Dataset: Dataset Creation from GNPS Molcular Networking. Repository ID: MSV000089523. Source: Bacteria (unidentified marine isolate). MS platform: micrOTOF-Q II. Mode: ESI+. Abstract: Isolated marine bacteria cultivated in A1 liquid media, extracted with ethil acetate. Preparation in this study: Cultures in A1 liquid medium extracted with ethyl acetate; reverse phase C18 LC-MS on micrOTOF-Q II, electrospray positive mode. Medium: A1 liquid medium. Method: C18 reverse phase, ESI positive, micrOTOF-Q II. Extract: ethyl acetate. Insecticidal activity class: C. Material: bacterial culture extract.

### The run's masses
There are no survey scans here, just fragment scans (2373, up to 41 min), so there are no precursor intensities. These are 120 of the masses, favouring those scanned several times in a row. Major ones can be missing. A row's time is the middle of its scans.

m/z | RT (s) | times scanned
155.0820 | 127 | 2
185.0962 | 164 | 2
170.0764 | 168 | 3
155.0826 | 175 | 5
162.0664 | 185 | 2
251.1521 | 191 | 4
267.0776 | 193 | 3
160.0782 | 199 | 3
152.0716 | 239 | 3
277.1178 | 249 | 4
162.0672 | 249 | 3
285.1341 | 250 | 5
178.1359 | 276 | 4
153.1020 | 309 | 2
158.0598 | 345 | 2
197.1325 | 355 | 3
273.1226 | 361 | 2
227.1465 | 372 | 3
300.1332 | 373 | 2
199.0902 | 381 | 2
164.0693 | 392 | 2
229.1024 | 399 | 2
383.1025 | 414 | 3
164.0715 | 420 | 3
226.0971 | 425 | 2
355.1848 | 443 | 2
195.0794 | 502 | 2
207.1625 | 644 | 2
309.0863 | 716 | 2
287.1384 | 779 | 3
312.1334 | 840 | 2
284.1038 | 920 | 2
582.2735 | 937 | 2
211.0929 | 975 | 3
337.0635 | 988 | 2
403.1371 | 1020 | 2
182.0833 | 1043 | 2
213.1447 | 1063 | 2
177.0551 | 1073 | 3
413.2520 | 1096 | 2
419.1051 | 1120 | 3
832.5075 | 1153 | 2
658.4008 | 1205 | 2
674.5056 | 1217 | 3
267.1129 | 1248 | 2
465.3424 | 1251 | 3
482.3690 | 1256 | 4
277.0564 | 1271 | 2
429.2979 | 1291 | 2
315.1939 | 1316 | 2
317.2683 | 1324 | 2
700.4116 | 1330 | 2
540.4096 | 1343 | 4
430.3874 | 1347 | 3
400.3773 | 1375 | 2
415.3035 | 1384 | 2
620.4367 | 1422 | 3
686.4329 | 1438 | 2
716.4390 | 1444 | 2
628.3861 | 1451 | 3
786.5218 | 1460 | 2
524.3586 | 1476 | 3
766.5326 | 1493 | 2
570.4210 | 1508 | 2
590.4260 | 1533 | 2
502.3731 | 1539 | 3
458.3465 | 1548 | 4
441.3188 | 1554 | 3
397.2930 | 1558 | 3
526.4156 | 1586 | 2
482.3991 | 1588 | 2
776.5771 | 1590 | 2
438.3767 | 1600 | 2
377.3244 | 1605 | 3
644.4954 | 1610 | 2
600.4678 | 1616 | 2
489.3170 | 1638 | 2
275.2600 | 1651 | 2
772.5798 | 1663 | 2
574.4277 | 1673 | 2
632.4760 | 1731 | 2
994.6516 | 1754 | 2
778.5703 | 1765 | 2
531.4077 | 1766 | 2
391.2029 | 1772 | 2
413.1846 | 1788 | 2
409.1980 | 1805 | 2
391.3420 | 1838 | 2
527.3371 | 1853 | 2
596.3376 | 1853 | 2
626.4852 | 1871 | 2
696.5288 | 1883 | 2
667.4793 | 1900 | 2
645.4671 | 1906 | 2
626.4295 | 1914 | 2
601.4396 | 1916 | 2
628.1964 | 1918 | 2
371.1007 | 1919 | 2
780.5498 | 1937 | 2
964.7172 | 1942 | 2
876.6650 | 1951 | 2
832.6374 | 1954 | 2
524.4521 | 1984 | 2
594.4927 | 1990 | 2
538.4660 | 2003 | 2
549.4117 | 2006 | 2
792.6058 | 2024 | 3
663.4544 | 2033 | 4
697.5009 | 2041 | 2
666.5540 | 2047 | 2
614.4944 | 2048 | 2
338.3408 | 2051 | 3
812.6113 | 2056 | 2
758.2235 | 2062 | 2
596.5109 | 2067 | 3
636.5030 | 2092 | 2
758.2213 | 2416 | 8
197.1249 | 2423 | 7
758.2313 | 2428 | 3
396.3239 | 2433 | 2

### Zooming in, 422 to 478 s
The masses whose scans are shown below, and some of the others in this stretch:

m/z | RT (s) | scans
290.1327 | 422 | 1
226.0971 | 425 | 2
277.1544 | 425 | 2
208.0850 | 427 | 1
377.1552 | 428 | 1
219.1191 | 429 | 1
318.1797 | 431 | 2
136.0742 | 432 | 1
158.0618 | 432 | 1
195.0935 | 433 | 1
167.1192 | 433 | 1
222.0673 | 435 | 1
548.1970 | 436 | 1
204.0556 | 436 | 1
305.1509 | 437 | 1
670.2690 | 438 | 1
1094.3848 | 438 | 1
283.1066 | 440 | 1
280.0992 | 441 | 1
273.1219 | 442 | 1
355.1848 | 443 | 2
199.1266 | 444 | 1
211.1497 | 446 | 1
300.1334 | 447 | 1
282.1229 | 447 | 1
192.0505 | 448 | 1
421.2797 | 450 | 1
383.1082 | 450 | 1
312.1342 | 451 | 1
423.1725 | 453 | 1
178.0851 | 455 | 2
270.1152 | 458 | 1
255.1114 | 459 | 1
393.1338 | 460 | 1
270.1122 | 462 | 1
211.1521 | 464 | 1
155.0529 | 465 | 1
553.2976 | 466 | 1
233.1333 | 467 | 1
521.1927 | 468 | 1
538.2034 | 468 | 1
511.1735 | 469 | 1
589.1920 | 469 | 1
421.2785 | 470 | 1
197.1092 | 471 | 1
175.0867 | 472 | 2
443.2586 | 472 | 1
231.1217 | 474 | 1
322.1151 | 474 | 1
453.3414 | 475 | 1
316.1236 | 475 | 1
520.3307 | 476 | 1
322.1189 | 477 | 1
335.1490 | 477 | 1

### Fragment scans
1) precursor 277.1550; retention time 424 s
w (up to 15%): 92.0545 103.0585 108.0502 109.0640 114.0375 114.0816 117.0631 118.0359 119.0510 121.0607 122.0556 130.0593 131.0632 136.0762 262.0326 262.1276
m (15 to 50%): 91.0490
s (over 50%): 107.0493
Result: [M+H]+ of C15H20N2O3; probably Cyclo(Tyr-Leu), CC(C)CC1NC(=O)C(Cc2ccc(O)cc2)NC1=O or a near isomer. Likely class: Carboxylic acids and derivatives.
Structure candidates for C15H20N2O3 [M+H]+, most likely first: 36% Cyclo(Tyr-Leu), CC(C)CC1NC(=O)C(Cc2ccc(O)cc2)NC1=O | 14% CCC(C)C1NC(=O)C(Cc2ccc(O)cc2)NC1=O | 50% none of these
Peak assignments: 91.0490 C2H7N2O2+ | 107.0493 C7H7O+ | 121.0607 C3H9N2O3+ | 136.0762 C8H10NO+

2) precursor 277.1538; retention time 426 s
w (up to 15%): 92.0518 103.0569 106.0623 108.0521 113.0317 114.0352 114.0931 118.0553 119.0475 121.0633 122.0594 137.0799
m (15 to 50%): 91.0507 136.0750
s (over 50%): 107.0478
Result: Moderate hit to Cyclo(Tyr-Leu), CC(C)CC1NC(=O)C(Cc2ccc(O)cc2)NC1=O; C15H20N2O3 as [M+H]+. The formula is firmer than the structure. Compound class: Carboxylic acids and derivatives.
Peak assignments: 91.0507 C2H7N2O2+ | 107.0478 C7H7O+ | 119.0475 C8H7O+ | 121.0633 C8H9O+ | 136.0750 C8H10NO+

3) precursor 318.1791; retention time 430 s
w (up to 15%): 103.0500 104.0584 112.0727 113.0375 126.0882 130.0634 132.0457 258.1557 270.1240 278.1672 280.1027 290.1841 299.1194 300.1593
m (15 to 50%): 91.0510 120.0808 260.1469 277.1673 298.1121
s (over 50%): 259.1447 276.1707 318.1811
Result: Likely formula C17H23N3O3 ([M+H]+, ion C17H24N3O3+).
Structure candidates for C17H23N3O3 [M+H]+, most likely first: 17% CC(=O)NCCCCC1NC(=O)C(Cc2ccccc2)NC1=O (in silico) | 83% none of these
Peak assignments: 91.0510 C2H7N2O2+ | 103.0500 C3H7N2O2+ | 113.0375 C9H5+ | 120.0808 C8H10N+ | 130.0634 C9H8N+ | 259.1447 C15H19N2O2+ (loss of C2H5NO) | 270.1240 C15H16N3O2+ | 276.1707 C15H22N3O2+ (loss of C2H2O) | 290.1841 C16H24N3O2+ (loss of CO) | 318.1811 precursor

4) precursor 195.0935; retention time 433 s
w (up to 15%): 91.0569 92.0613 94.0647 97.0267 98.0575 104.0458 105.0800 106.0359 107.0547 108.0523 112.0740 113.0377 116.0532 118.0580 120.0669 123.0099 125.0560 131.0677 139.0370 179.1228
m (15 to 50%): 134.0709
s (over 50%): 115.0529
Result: Formula candidates: C13H11N2+ 0.11.

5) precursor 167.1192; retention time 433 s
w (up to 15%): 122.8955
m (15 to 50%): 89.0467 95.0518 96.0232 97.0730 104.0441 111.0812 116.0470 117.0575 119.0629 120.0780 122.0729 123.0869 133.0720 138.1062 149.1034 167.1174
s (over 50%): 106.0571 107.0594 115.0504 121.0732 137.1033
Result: Ion formula probably C9H15N2O+. This scan alone may not settle the call. Some main peaks are unassigned, so the spectrum may be mixed.

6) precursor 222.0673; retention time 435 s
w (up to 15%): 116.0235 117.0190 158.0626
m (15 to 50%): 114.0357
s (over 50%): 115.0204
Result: Formula candidates: C10H12N3OS+ 0.20.

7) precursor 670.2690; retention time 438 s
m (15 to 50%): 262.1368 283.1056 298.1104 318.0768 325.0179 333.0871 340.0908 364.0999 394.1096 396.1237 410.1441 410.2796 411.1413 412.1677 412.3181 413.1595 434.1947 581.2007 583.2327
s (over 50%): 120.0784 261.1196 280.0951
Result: Formula candidates: C31H44NO15+ 0.17; C26H44N3O17+ 0.11.

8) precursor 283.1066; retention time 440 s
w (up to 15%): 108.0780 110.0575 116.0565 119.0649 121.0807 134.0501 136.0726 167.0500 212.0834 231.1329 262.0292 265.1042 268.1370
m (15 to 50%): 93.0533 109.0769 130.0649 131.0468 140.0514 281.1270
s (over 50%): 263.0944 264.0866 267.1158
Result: By mass alone: 109.0769 C6H9N2+, 93.0533 C3H9O3+.

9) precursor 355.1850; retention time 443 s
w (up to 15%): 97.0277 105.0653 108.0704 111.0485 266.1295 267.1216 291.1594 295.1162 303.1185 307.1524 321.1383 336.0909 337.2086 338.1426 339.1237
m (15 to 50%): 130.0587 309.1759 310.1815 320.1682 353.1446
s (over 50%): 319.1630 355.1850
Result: Mass differences fit 2 H2O to 319.1630, CH2O2 to 309.1759.

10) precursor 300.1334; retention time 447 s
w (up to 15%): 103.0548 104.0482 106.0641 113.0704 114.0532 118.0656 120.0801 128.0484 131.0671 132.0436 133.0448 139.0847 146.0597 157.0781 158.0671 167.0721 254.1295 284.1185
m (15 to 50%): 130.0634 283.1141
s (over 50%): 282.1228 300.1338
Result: Likely formula C16H17N3O3 ([M+H]+, ion C16H18N3O3+).
Structure candidates for C16H17N3O3 [M+H]+, most likely first: 48% O=C1C2CC3(O)c4ccccc4NC3N2C(=O)C2CCCN12 | 52% none of these
Peak assignments: 103.0548 C8H7+ | 106.0641 C7H8N+ | 113.0704 C5H9N2O+ | 120.0801 C8H10N+ | 130.0634 C9H8N+ | 132.0436 C8H6NO+ | 139.0847 C7H11N2O+ | 146.0597 C9H8NO+ | 254.1295 C15H16N3O+ (loss of CH2O2) | 282.1228 C16H16N3O2+ (loss of H2O) | 300.1338 precursor

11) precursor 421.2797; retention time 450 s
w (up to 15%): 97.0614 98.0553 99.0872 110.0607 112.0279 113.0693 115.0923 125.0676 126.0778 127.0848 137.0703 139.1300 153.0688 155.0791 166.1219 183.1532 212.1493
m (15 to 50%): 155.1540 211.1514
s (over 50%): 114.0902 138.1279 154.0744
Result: Ion formula probably C22H37N4O4+.
Peak assignments: 110.0607 C6H8NO+ | 113.0693 C5H9N2O+ | 114.0902 C6H12NO+ | 127.0848 C6H11N2O+ | 138.1279 C9H16N+ | 155.1540 C9H19N2+ | 166.1219 C10H16NO+

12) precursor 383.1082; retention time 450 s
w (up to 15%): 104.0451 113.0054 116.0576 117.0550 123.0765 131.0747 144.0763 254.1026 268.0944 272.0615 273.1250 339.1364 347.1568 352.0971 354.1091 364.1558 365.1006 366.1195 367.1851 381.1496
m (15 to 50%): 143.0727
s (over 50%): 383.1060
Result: Formula candidates: C16H19N2O9+ 0.63. The first would be C16H18N2O9 as [M+H]+. Under C16H19N2O9+: fragment formulas: 365.1006 C16H17N2O8+, 123.0765 C3H11N2O3+, 117.0550 C5H9O3+.

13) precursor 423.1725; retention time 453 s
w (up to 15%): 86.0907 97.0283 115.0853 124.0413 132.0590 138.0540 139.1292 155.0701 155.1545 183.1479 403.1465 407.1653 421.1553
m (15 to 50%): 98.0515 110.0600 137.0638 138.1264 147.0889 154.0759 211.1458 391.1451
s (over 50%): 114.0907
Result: Mass differences fit CH4O to 391.1451. By mass alone: 155.1545 C9H19N2+, 115.0853 C5H11N2O+.

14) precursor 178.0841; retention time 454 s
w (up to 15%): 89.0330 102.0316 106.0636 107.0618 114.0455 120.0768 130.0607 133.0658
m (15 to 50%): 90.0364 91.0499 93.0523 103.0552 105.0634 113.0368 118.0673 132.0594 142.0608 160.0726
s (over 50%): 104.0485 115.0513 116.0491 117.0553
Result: Mass differences fit H2O to 160.0726, 2 H2O to 142.0608. Formula candidates: C8H13NNaO2+ 0.09.

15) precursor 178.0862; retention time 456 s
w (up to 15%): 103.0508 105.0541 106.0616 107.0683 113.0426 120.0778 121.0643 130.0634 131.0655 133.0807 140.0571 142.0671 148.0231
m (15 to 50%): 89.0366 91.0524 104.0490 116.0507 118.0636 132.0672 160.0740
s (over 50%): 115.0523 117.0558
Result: Likely formula C10H11NO2 ([M+H]+, ion C10H12NO2+).
Peak assignments: 89.0366 C7H5+ (loss of C3H7NO2) | 91.0524 C7H7+ (loss of C3H5NO2) | 104.0490 C7H6N+ (loss of C3H6O2) | 115.0523 C9H7+ (loss of CH5NO2) | 116.0507 C8H6N+ (loss of C2H6O2) | 118.0636 C8H8N+ (loss of C2H4O2) | 121.0643 C8H9O+ (loss of C2H3NO) | 130.0634 C9H8N+ (loss of CH4O2) | 160.0740 C10H10NO+ (loss of H2O)

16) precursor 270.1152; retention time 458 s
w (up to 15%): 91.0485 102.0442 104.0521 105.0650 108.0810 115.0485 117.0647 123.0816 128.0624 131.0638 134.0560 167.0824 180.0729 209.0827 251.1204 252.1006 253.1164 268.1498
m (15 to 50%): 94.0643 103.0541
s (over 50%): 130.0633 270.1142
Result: By mass alone: 123.0816 C8H11O+, 108.0810 C7H10N+.

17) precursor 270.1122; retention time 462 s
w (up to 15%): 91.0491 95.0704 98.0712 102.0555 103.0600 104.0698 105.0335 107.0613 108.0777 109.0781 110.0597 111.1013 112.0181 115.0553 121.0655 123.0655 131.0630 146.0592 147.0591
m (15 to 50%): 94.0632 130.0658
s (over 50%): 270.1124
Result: Ion formula probably C16H16NO3+.
Peak assignments: 94.0632 C6H8N+ | 102.0555 C4H8NO2+ | 104.0698 C4H10NO2+ | 105.0335 C7H5O+ | 110.0597 C6H8NO+ | 115.0553 C9H7+ | 121.0655 C8H9O+ | 130.0658 C9H8N+ | 146.0592 C9H8NO+ | 270.1124 precursor

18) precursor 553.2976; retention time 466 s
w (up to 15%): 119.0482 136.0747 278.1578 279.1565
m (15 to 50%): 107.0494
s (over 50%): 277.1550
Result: The ion is C30H41N4O6+. Likely class: Carboxylic acids and derivatives.
Peak assignments: 107.0494 C7H7O+ | 136.0747 C8H10NO+

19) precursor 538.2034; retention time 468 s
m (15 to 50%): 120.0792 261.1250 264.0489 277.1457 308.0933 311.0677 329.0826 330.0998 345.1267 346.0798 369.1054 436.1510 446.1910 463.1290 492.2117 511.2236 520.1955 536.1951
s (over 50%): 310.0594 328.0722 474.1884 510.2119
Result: Mass differences fit CH2O2 + H2O to 474.1884. Formula candidates: C24H37NNaO9S+ 0.28.

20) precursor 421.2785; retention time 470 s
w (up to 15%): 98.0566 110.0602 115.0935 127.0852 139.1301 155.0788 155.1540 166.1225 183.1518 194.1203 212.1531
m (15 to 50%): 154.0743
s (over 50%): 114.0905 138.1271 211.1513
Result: Ion formula probably C22H37N4O4+.
Peak assignments: 110.0602 C6H8NO+ | 114.0905 C6H12NO+ | 127.0852 C6H11N2O+ | 138.1271 C9H16N+ | 155.1540 C9H19N2+ | 166.1225 C10H16NO+

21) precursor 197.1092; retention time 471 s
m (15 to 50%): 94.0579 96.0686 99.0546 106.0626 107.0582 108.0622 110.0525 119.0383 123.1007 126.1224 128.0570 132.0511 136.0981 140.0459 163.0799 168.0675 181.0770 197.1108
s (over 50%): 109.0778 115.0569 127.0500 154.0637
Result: Ion formula probably C13H13N2+. This scan alone may not settle the call. Some main peaks are unassigned, so the spectrum may be mixed.

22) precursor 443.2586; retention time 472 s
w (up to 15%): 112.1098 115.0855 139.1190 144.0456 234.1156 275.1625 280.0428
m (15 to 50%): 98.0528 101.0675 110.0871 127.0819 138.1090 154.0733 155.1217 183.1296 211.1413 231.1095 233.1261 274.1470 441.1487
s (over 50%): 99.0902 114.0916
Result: By mass alone: 115.0855 C5H11N2O+, 112.1098 C7H14N+, 99.0902 C5H11N2+.

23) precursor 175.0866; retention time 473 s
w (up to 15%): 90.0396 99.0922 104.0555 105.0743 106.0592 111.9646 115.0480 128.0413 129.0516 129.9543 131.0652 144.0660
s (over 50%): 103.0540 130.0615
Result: The ion is C10H11N2O+. This scan alone may not settle the call. Some main peaks are unassigned, so the spectrum may be mixed.

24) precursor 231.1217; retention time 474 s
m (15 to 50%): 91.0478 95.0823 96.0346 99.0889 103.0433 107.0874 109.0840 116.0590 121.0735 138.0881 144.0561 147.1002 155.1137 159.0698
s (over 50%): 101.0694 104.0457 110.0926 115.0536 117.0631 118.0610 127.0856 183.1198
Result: By mass alone: 101.0694 C4H9N2O+.

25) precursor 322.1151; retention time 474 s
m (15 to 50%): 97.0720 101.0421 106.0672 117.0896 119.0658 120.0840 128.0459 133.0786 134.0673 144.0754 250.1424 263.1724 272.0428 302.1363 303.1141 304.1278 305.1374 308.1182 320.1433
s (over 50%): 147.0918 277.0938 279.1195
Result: Mass differences fit CH3NO to 277.0938.

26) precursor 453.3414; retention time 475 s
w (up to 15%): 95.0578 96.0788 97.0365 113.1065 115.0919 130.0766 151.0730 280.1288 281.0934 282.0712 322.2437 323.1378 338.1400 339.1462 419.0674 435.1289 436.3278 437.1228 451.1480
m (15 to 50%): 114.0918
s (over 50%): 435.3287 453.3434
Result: Mass differences fit H2O to 435.3287. By mass alone: 113.1065 C6H13N2+. Formula candidates: C24H45N4O4+ 0.15.

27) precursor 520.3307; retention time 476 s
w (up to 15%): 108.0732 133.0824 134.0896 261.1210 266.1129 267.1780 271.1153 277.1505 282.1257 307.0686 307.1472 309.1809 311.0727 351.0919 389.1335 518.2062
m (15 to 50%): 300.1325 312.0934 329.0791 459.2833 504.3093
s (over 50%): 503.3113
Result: Ion formula probably C22H50NO12+. This scan alone may not settle the call.

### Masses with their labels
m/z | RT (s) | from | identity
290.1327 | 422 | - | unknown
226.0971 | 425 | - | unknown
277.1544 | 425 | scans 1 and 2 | likely Cyclo(Tyr-Leu) or an isomer, C15H20N2O3 [M+H]+
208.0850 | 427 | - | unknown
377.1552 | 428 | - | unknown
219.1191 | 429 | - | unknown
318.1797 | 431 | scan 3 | probably C17H23N3O3 [M+H]+
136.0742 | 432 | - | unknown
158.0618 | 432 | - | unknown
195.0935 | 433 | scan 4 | unknown
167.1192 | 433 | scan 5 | tentatively C9H15N2O+ (the spectrum may be mixed)
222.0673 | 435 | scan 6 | unknown
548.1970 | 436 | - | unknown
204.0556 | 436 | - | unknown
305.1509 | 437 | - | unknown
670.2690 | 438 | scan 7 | unknown
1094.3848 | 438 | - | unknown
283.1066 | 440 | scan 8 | unknown
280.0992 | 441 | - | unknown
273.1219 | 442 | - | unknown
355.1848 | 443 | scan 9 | unknown
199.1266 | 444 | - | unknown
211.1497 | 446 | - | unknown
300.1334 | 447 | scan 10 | probably C16H17N3O3 [M+H]+
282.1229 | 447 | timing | probably [M+H-H2O]+ of the molecule that gives 300.1334 (C16H17N3O3)
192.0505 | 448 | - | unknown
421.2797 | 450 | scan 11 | tentatively C22H37N4O4+
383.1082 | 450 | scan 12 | unknown
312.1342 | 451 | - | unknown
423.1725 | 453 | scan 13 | unknown
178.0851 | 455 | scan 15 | probably C10H11NO2 [M+H]+
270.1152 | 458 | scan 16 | unknown
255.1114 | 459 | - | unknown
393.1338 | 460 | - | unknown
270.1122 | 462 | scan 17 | tentatively C16H16NO3+
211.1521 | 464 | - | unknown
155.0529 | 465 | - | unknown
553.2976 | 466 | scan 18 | C30H41N4O6+
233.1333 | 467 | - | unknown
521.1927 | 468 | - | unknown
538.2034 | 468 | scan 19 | unknown
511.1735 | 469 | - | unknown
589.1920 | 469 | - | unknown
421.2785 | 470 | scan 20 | tentatively C22H37N4O4+
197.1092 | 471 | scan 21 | tentatively C13H13N2+ (the spectrum may be mixed)
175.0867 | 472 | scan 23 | probably C10H11N2O+ (the spectrum may be mixed)
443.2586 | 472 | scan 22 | unknown
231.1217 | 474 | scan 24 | unknown
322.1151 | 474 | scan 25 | unknown
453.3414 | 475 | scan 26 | unknown
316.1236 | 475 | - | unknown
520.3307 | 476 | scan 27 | tentatively C22H50NO12+, in a PEG-type series, so probably a contaminant
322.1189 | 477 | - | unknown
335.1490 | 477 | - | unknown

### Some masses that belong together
- At 447 s, 2 masses probably come from one molecule, C16H17N3O3: 300.1334 [M+H]+ and 282.1229 [M+H-H2O]+.